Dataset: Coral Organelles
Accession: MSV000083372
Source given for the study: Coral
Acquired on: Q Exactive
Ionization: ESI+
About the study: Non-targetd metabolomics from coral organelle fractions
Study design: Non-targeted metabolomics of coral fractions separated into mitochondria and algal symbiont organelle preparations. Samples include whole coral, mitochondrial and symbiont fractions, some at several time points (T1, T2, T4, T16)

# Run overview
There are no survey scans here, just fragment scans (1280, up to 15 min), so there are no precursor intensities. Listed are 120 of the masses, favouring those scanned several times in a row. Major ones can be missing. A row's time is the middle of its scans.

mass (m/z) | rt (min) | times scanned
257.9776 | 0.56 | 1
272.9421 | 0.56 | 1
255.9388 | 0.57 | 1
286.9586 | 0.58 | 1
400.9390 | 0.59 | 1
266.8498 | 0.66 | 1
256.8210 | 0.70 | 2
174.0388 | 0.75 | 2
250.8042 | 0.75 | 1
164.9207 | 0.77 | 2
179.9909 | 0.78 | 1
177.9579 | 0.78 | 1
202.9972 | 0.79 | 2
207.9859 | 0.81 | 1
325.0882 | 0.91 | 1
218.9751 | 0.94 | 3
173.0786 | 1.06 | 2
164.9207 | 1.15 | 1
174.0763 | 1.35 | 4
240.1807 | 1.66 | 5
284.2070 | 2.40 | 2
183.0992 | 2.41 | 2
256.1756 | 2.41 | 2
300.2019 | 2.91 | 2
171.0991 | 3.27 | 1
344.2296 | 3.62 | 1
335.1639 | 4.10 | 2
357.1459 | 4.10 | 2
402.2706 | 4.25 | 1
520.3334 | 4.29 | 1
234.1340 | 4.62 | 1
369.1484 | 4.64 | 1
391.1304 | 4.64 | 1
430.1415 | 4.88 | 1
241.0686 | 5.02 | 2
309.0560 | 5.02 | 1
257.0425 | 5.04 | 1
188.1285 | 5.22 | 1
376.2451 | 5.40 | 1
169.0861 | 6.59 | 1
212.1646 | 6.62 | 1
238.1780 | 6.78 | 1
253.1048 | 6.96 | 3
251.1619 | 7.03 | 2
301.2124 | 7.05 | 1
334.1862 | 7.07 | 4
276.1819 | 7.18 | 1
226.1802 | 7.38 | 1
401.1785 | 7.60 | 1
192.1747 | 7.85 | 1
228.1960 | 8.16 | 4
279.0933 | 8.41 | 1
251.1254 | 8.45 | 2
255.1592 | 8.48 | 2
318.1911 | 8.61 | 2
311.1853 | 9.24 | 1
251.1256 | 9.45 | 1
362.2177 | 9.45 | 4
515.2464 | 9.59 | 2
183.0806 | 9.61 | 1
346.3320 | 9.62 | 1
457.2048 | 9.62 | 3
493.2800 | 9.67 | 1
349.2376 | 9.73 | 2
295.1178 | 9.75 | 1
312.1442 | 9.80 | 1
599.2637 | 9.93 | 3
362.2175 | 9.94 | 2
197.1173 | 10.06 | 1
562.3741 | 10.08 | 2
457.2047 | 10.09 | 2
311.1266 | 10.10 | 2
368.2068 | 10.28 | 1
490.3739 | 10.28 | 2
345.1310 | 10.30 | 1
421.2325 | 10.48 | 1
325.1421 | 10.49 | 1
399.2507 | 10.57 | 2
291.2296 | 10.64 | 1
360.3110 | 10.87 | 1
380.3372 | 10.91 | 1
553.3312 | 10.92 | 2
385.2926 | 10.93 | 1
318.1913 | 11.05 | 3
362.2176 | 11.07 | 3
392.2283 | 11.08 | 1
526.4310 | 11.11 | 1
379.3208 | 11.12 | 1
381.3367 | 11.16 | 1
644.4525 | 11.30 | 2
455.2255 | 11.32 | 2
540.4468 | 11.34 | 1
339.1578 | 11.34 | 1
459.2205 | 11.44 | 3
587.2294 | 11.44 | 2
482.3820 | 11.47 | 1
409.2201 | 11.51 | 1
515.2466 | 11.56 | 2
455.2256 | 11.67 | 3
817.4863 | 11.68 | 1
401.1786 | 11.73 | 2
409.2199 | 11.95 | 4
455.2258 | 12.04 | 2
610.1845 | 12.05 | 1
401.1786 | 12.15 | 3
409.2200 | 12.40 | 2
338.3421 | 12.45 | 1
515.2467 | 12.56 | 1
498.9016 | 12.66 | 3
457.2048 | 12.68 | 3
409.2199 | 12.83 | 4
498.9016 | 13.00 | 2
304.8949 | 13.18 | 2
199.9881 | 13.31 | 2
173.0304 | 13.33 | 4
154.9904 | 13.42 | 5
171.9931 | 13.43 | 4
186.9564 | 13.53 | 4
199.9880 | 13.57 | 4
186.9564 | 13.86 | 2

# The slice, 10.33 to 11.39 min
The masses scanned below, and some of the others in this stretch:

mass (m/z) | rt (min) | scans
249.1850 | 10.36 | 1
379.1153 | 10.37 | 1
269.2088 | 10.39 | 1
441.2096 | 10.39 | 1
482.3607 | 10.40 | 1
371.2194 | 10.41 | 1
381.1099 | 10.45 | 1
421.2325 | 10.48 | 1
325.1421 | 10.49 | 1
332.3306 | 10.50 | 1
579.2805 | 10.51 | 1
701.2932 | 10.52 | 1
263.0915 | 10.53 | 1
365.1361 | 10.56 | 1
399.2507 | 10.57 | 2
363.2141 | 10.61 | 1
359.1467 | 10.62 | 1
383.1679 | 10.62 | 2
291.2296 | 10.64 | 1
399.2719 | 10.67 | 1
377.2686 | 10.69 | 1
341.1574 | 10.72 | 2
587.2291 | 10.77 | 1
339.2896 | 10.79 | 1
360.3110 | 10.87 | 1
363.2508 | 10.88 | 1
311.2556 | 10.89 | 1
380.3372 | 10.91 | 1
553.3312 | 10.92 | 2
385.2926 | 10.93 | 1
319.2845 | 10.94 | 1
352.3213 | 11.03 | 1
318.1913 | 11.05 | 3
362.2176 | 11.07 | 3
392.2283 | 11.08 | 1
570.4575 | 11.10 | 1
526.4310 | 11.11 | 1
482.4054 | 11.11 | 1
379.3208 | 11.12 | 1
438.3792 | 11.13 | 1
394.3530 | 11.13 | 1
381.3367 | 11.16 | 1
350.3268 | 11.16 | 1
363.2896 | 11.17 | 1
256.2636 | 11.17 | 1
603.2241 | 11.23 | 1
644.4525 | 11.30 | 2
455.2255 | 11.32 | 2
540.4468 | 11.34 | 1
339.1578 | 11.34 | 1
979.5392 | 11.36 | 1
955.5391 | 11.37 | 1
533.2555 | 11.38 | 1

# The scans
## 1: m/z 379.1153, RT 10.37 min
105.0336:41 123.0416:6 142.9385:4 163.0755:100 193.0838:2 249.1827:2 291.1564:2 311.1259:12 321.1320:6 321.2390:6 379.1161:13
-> Ion C20H20NaO6+, likely [M+Na]+ of C20H20O6; structure open. Estimated probability 0.77. Likely class: Benzene and substituted derivatives.
Structure candidates for C20H20O6 [M+Na]+, most likely first: CC(COC(=O)C(C)OC(=O)c1ccccc1)OC(=O)c1ccccc1 (in silico): 0.06; CC(COC(=O)c1ccccc1)OC(=O)C(C)OC(=O)c1ccccc1 (in silico): 0.04; none of these: 0.90
Fragment ions: m/z 379.1161 C20H20NaO6+ (precursor); m/z 163.0755 C10H11O2+; m/z 105.0336 C7H5O+

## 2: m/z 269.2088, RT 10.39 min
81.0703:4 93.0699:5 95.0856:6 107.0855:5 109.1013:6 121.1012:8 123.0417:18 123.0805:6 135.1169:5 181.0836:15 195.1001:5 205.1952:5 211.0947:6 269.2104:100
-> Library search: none. No formula scored well.

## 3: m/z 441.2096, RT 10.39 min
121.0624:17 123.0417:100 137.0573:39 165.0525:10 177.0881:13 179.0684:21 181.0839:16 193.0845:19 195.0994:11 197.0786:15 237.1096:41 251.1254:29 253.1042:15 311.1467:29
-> Ion C20H34NaO9+, likely [M+Na]+ of C20H34O9; structure open. Estimated probability 0.86.
Fragment ions: m/z 311.1467 C14H24NaO6+; m/z 253.1042 C11H18NaO5+; m/z 251.1254 C12H20NaO4+; m/z 237.1096 C11H18NaO4+; m/z 197.0786 C8H14NaO4+; m/z 195.0994 C9H16NaO3+; m/z 193.0845 C9H14NaO3+; m/z 181.0839 C8H14NaO3+; m/z 179.0684 C8H12NaO3+; m/z 177.0881 C9H14NaO2+; m/z 165.0525 C7H10NaO3+; m/z 137.0573 C6H10NaO2+; m/z 121.0624 C6H10NaO+

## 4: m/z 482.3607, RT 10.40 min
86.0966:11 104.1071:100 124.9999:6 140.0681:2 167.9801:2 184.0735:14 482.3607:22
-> Probably LPC O-16:0, C24H52NO6P, as [M+H]+. Estimated probability 0.84.
Fragment ions: m/z 482.3607 C24H53NO6P+ (precursor); m/z 184.0735 C5H15NO4P+; m/z 124.9999 C2H6O4P+; m/z 104.1071 C5H14NO+; m/z 86.0966 C5H12N+

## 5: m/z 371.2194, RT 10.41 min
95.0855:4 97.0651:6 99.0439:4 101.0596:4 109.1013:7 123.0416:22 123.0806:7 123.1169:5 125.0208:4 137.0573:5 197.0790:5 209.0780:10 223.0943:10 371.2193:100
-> Ion C21H32NaO4+, likely [M+Na]+ of C21H32O4; structure open. Estimated probability 0.72.
Fragment ions: m/z 371.2193 C21H32NaO4+ (precursor); m/z 223.0943 C10H16NaO4+; m/z 209.0780 C9H14NaO4+; m/z 197.0790 C8H14NaO4+; m/z 137.0573 C6H10NaO2+; m/z 125.0208 C4H6NaO3+; m/z 123.1169 C9H15+; m/z 109.1013 C8H13+; m/z 101.0596 C5H9O2+; m/z 99.0439 C5H7O2+; m/z 97.0651 C6H9O+; m/z 95.0855 C7H11+

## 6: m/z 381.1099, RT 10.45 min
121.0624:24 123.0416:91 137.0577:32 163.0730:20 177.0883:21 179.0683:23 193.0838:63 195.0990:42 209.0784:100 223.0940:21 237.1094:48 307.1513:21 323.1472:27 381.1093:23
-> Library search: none. No formula scored well.

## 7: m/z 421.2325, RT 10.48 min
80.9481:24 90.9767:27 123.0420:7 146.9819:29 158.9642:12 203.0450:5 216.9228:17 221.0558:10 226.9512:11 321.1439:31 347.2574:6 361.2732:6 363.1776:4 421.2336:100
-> [M+Na]+ of C18H39O7P, probably Tri(butoxyethyl)phosphate, CCCCOCCOP(=O)(OCCOCCCC)OCCOCCCC.

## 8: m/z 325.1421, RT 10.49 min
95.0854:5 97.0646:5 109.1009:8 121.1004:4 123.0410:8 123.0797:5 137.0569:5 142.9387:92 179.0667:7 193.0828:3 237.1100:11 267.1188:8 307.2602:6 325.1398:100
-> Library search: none. No formula scored well. Fragments with one fitting formula: 109.1009 C8H13+, 97.0646 C6H9O+, 95.0854 C7H11+.

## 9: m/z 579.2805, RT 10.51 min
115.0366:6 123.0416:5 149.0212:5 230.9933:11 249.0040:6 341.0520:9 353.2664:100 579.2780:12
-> Probably SQMG 16:0, C25H48O11S, as [M+Na]+. Estimated probability 0.73.
Fragment ions: m/z 579.2780 C25H48NaO11S+ (precursor); m/z 353.2664 C19H38NaO4+; m/z 341.0520 C9H18NaO10S+; m/z 115.0366 C3H8NaO3+

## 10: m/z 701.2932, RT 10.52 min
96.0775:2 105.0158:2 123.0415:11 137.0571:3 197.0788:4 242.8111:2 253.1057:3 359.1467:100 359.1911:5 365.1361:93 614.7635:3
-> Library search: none. Tentative formulas, best first: C38H46NaO11+ 0.48.

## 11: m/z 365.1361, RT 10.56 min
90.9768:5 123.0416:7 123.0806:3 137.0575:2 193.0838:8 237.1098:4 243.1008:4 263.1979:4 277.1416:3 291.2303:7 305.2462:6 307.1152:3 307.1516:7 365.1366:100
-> Ion formula probably C20H22NaO5+. A better scan would help confirm this.

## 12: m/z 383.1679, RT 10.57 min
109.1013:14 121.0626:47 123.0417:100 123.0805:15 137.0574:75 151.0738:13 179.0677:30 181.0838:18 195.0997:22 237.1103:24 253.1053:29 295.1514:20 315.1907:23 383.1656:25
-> Ion C17H28NaO8+, likely [M+Na]+ of C17H28O8; structure open. Estimated probability 0.82.
Fragment ions: m/z 383.1656 C17H28NaO8+ (precursor); m/z 295.1514 C14H24NaO5+ (loss of C3H4O3); m/z 253.1053 C11H18NaO5+; m/z 237.1103 C11H18NaO4+; m/z 195.0997 C9H16NaO3+; m/z 181.0838 C8H14NaO3+; m/z 179.0677 C8H12NaO3+; m/z 151.0738 C7H12NaO2+; m/z 137.0574 C6H10NaO2+; m/z 121.0626 C6H10NaO+; m/z 109.1013 C8H13+

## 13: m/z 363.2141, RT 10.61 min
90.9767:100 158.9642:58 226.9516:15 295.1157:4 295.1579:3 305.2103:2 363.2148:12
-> Composition C19H32NaO5+; not identified further. This ion alone may not settle the call. Much of the strong signal is not assigned to this ion.

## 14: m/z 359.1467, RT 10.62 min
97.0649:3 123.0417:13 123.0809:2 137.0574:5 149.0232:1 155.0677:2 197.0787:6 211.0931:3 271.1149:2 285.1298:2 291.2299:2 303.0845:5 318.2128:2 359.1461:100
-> Ion C18H24NaO6+, likely [M+Na]+ of C18H24O6; structure open. Estimated probability 0.73.
Fragment ions: m/z 359.1461 C18H24NaO6+ (precursor); m/z 303.0845 C14H16NaO6+ (loss of C4H8); m/z 271.1149 C11H20NaO6+ (loss of C7H4); m/z 197.0787 C8H14NaO4+; m/z 155.0677 C6H12NaO3+; m/z 149.0232 C8H5O3+; m/z 137.0574 C6H10NaO2+; m/z 97.0649 C6H9O+

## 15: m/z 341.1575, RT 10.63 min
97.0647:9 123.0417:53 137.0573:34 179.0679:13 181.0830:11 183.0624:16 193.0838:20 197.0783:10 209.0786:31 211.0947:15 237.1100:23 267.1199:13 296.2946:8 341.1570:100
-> Ion C15H26NaO7+, likely [M+Na]+ of C15H26O7; structure open. Estimated probability 0.75.
Fragment ions: m/z 341.1570 C15H26NaO7+ (precursor); m/z 267.1199 C12H20NaO5+ (loss of C3H6O2); m/z 237.1100 C11H18NaO4+; m/z 211.0947 C9H16NaO4+; m/z 209.0786 C9H14NaO4+; m/z 197.0783 C8H14NaO4+; m/z 193.0838 C9H14NaO3+; m/z 183.0624 C7H12NaO4+; m/z 181.0830 C8H14NaO3+; m/z 179.0679 C8H12NaO3+; m/z 137.0573 C6H10NaO2+; m/z 97.0647 C6H9O+

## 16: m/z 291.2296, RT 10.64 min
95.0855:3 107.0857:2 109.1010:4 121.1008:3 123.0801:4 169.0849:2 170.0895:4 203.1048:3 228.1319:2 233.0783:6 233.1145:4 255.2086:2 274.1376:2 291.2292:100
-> Ion formula probably C17H32NaO2+. This ion alone may not settle the call.

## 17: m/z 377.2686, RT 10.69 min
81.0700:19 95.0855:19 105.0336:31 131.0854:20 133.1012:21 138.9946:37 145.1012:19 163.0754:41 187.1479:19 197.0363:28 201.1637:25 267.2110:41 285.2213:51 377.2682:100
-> Composition C23H37O4+; not identified further. Estimated probability 0.99.
Fragment ions: m/z 377.2682 C23H37O4+ (precursor); m/z 285.2213 C20H29O+ (loss of C3H8O3); m/z 267.2110 C20H27+; m/z 201.1637 C15H21+; m/z 187.1479 C14H19+; m/z 163.0754 C10H11O2+; m/z 145.1012 C11H13+; m/z 133.1012 C10H13+; m/z 131.0854 C10H11+; m/z 105.0336 C7H5O+; m/z 95.0855 C7H11+; m/z 81.0700 C6H9+

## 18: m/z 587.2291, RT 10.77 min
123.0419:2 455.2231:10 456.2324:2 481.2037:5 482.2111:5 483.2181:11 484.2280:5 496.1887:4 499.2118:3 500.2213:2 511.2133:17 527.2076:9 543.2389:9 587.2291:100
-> Ion C35H31N4O5+, likely [M+H]+ of C35H30N4O5; structure open. Estimated probability 0.74. Likely class: Tetrapyrroles and derivatives.
Structure candidates for C35H30N4O5 [M+H]+, most likely first: C=CC1=C(C)c2cc3[nH]c(c(C=CC(=O)O)c3C)c3c4nc(cc5[nH]c(cc1n2)c(C)c5C=C)C(C)=C4C(=O)C3C(=O)OC: 0.44; none of these: 0.56
Fragment ions: m/z 587.2291 C35H31N4O5+ (precursor); m/z 543.2389 C34H31N4O3+ (loss of CO2); m/z 527.2076 C33H27N4O3+ (loss of C2H4O2); m/z 511.2133 C33H27N4O2+ (loss of C2H4O3); m/z 499.2118 C32H27N4O2+ (loss of C3H4O3); m/z 496.1887 C29H26N3O5+ (loss of C6H5N); m/z 484.2280 C34H30NO2+; m/z 482.2111 C34H28NO2+; m/z 481.2037 C32H25N4O+; m/z 456.2324 C33H30NO+

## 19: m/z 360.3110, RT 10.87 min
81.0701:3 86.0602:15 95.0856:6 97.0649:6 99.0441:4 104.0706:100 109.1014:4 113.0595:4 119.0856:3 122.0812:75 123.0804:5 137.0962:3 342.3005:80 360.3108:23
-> Ion C20H42NO4+, likely [M+H]+ of C20H41NO4; structure open. Estimated probability 0.97. Likely class: Fatty Acyls.
Structure candidates for C20H41NO4 [M+H]+, most likely first: [2-amino-3-hydroxy-2-(hydroxymethyl)propyl] hexadecanoate, CCCCCCCCCCCCCCCC(=O)OCC(N)(CO)CO: 0.43; [bis(2-hydroxyethyl)amino] hexadecanoate, CCCCCCCCCCCCCCCC(=O)ON(CCO)CCO: 0.27; none of these: 0.30
Fragment ions: m/z 360.3108 C20H42NO4+ (precursor); m/z 342.3005 C20H40NO3+ (loss of H2O); m/z 122.0812 C4H12NO3+; m/z 113.0595 C6H9O2+; m/z 109.1014 C8H13+; m/z 104.0706 C4H10NO2+; m/z 97.0649 C6H9O+; m/z 95.0856 C7H11+; m/z 86.0602 C4H8NO+

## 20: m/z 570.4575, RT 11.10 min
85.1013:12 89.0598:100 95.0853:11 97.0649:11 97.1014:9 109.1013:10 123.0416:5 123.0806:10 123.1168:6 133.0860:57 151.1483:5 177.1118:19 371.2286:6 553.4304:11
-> Ion C29H64NO9+, likely [M+NH4]+ of C29H60O9; structure open. Estimated probability 0.94. Likely class: Organooxygen compounds.
Fragment ions: m/z 553.4304 C29H61O9+ (loss of NH3); m/z 371.2286 C16H35O9+; m/z 177.1118 C8H17O4+; m/z 151.1483 C11H19+; m/z 133.0860 C6H13O3+; m/z 123.1168 C9H15+; m/z 109.1013 C8H13+; m/z 97.1014 C7H13+; m/z 97.0649 C6H9O+; m/z 95.0853 C7H11+; m/z 89.0598 C4H9O2+; m/z 85.1013 C6H13+

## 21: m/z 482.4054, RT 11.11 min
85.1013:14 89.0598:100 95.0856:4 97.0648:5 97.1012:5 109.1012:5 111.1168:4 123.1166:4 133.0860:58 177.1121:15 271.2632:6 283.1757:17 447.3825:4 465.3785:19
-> Ion C25H56NO7+, likely [M+NH4]+ of C25H52O7; structure open. Estimated probability 0.97. Likely class: Organooxygen compounds.
Fragment ions: m/z 465.3785 C25H53O7+ (loss of NH3); m/z 283.1757 C12H27O7+; m/z 111.1168 C8H15+; m/z 109.1012 C8H13+; m/z 97.1012 C7H13+; m/z 97.0648 C6H9O+; m/z 85.1013 C6H13+

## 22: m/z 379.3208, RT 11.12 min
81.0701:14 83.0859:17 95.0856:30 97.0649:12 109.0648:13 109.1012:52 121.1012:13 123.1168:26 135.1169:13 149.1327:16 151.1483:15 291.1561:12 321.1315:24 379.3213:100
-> Ion formula probably C24H43O3+. Estimated probability 0.82.
Fragment ions: m/z 379.3213 C24H43O3+ (precursor); m/z 151.1483 C11H19+; m/z 149.1327 C11H17+; m/z 135.1169 C10H15+; m/z 123.1168 C9H15+; m/z 121.1012 C9H13+; m/z 109.1012 C8H13+; m/z 109.0648 C7H9O+; m/z 97.0649 C6H9O+; m/z 95.0856 C7H11+; m/z 83.0859 C6H11+; m/z 81.0701 C6H9+

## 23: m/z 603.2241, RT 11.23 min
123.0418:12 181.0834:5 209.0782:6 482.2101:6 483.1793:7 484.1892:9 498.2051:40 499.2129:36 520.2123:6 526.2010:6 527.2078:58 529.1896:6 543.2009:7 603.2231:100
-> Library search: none. No formula scored well.

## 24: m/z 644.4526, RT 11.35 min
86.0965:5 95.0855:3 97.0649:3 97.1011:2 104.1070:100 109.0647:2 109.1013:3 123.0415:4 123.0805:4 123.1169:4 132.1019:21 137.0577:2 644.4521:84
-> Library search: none. No formula scored well. Fragments with one fitting formula: 132.1019 C6H14NO2+, 104.1070 C5H14NO+, 86.0965 C5H12N+. Often a marker: 104.1070 (choline); isomers are possible.

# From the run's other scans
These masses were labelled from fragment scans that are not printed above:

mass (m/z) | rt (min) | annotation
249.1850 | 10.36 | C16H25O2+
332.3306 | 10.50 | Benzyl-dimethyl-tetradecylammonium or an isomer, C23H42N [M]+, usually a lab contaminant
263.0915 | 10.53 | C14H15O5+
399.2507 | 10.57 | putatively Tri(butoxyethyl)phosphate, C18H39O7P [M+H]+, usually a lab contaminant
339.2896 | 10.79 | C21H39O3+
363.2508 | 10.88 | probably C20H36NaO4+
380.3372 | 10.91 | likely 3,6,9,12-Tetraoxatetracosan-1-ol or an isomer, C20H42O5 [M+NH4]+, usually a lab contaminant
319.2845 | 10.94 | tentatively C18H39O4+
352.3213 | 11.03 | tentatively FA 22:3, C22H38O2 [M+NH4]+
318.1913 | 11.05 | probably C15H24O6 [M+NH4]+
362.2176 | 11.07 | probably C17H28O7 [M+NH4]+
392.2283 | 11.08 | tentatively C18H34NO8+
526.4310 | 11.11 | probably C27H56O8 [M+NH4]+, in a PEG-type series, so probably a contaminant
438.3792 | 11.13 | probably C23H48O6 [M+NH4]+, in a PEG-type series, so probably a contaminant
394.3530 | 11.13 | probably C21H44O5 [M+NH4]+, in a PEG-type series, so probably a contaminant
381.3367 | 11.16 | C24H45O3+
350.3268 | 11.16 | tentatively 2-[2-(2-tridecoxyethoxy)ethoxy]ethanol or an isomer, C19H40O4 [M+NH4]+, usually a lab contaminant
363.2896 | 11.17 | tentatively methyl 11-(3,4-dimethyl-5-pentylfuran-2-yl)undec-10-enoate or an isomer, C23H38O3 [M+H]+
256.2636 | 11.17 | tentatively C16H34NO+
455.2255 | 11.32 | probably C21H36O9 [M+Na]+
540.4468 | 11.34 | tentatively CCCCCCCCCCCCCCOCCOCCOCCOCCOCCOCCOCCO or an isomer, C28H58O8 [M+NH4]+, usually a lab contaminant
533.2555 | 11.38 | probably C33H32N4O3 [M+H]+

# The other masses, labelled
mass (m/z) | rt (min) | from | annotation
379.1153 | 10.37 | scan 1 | probably C20H20O6 [M+Na]+
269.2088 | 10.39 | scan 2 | unknown
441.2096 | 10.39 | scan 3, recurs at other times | probably C20H34O9 [M+Na]+ (perhaps background, or a peak's tail)
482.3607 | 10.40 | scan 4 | likely LPC O-16:0, C24H52NO6P [M+H]+
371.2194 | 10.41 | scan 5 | probably C21H32O4 [M+Na]+
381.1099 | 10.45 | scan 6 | unknown
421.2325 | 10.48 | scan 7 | likely Tri(butoxyethyl)phosphate, C18H39O7P [M+Na]+, usually a lab contaminant
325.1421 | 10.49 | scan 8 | unknown
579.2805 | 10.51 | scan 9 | likely SQMG 16:0, C25H48O11S [M+Na]+
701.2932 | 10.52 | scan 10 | unknown
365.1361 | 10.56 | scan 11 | tentatively C20H22NaO5+
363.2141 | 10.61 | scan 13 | probably C19H32NaO5+ (the spectrum may be mixed)
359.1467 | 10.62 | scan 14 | probably C18H24O6 [M+Na]+
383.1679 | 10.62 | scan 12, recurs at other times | probably C17H28O8 [M+Na]+ (perhaps background, or a peak's tail)
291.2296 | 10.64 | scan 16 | tentatively C17H32NaO2+
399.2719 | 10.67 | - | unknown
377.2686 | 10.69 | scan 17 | C23H37O4+
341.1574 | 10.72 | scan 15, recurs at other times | probably C15H26O7 [M+Na]+ (perhaps background, or a peak's tail)
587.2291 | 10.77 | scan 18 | probably C35H30N4O5 [M+H]+
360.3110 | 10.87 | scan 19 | probably C20H41NO4 [M+H]+
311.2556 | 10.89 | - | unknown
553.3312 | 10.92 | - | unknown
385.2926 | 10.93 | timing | probably [M+Na]+ of the molecule that gives 380.3372 (likely 3,6,9,12-Tetraoxatetracosan-1-ol or an isomer), usually a lab contaminant
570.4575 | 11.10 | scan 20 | probably C29H60O9 [M+NH4]+, in a PEG-type series, so probably a contaminant
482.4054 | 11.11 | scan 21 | probably C25H52O7 [M+NH4]+, in a PEG-type series, so probably a contaminant
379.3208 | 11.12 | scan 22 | tentatively C24H43O3+
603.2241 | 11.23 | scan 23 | unknown
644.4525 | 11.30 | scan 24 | unknown
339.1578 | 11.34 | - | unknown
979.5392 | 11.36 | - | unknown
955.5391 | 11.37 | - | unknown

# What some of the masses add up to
- At 10.91 min, 2 masses probably come from one molecule, likely 3,6,9,12-Tetraoxatetracosan-1-ol or an isomer (C20H42O5), usually a lab contaminant: 380.3372 [M+NH4]+ and 385.2926 [M+Na]+.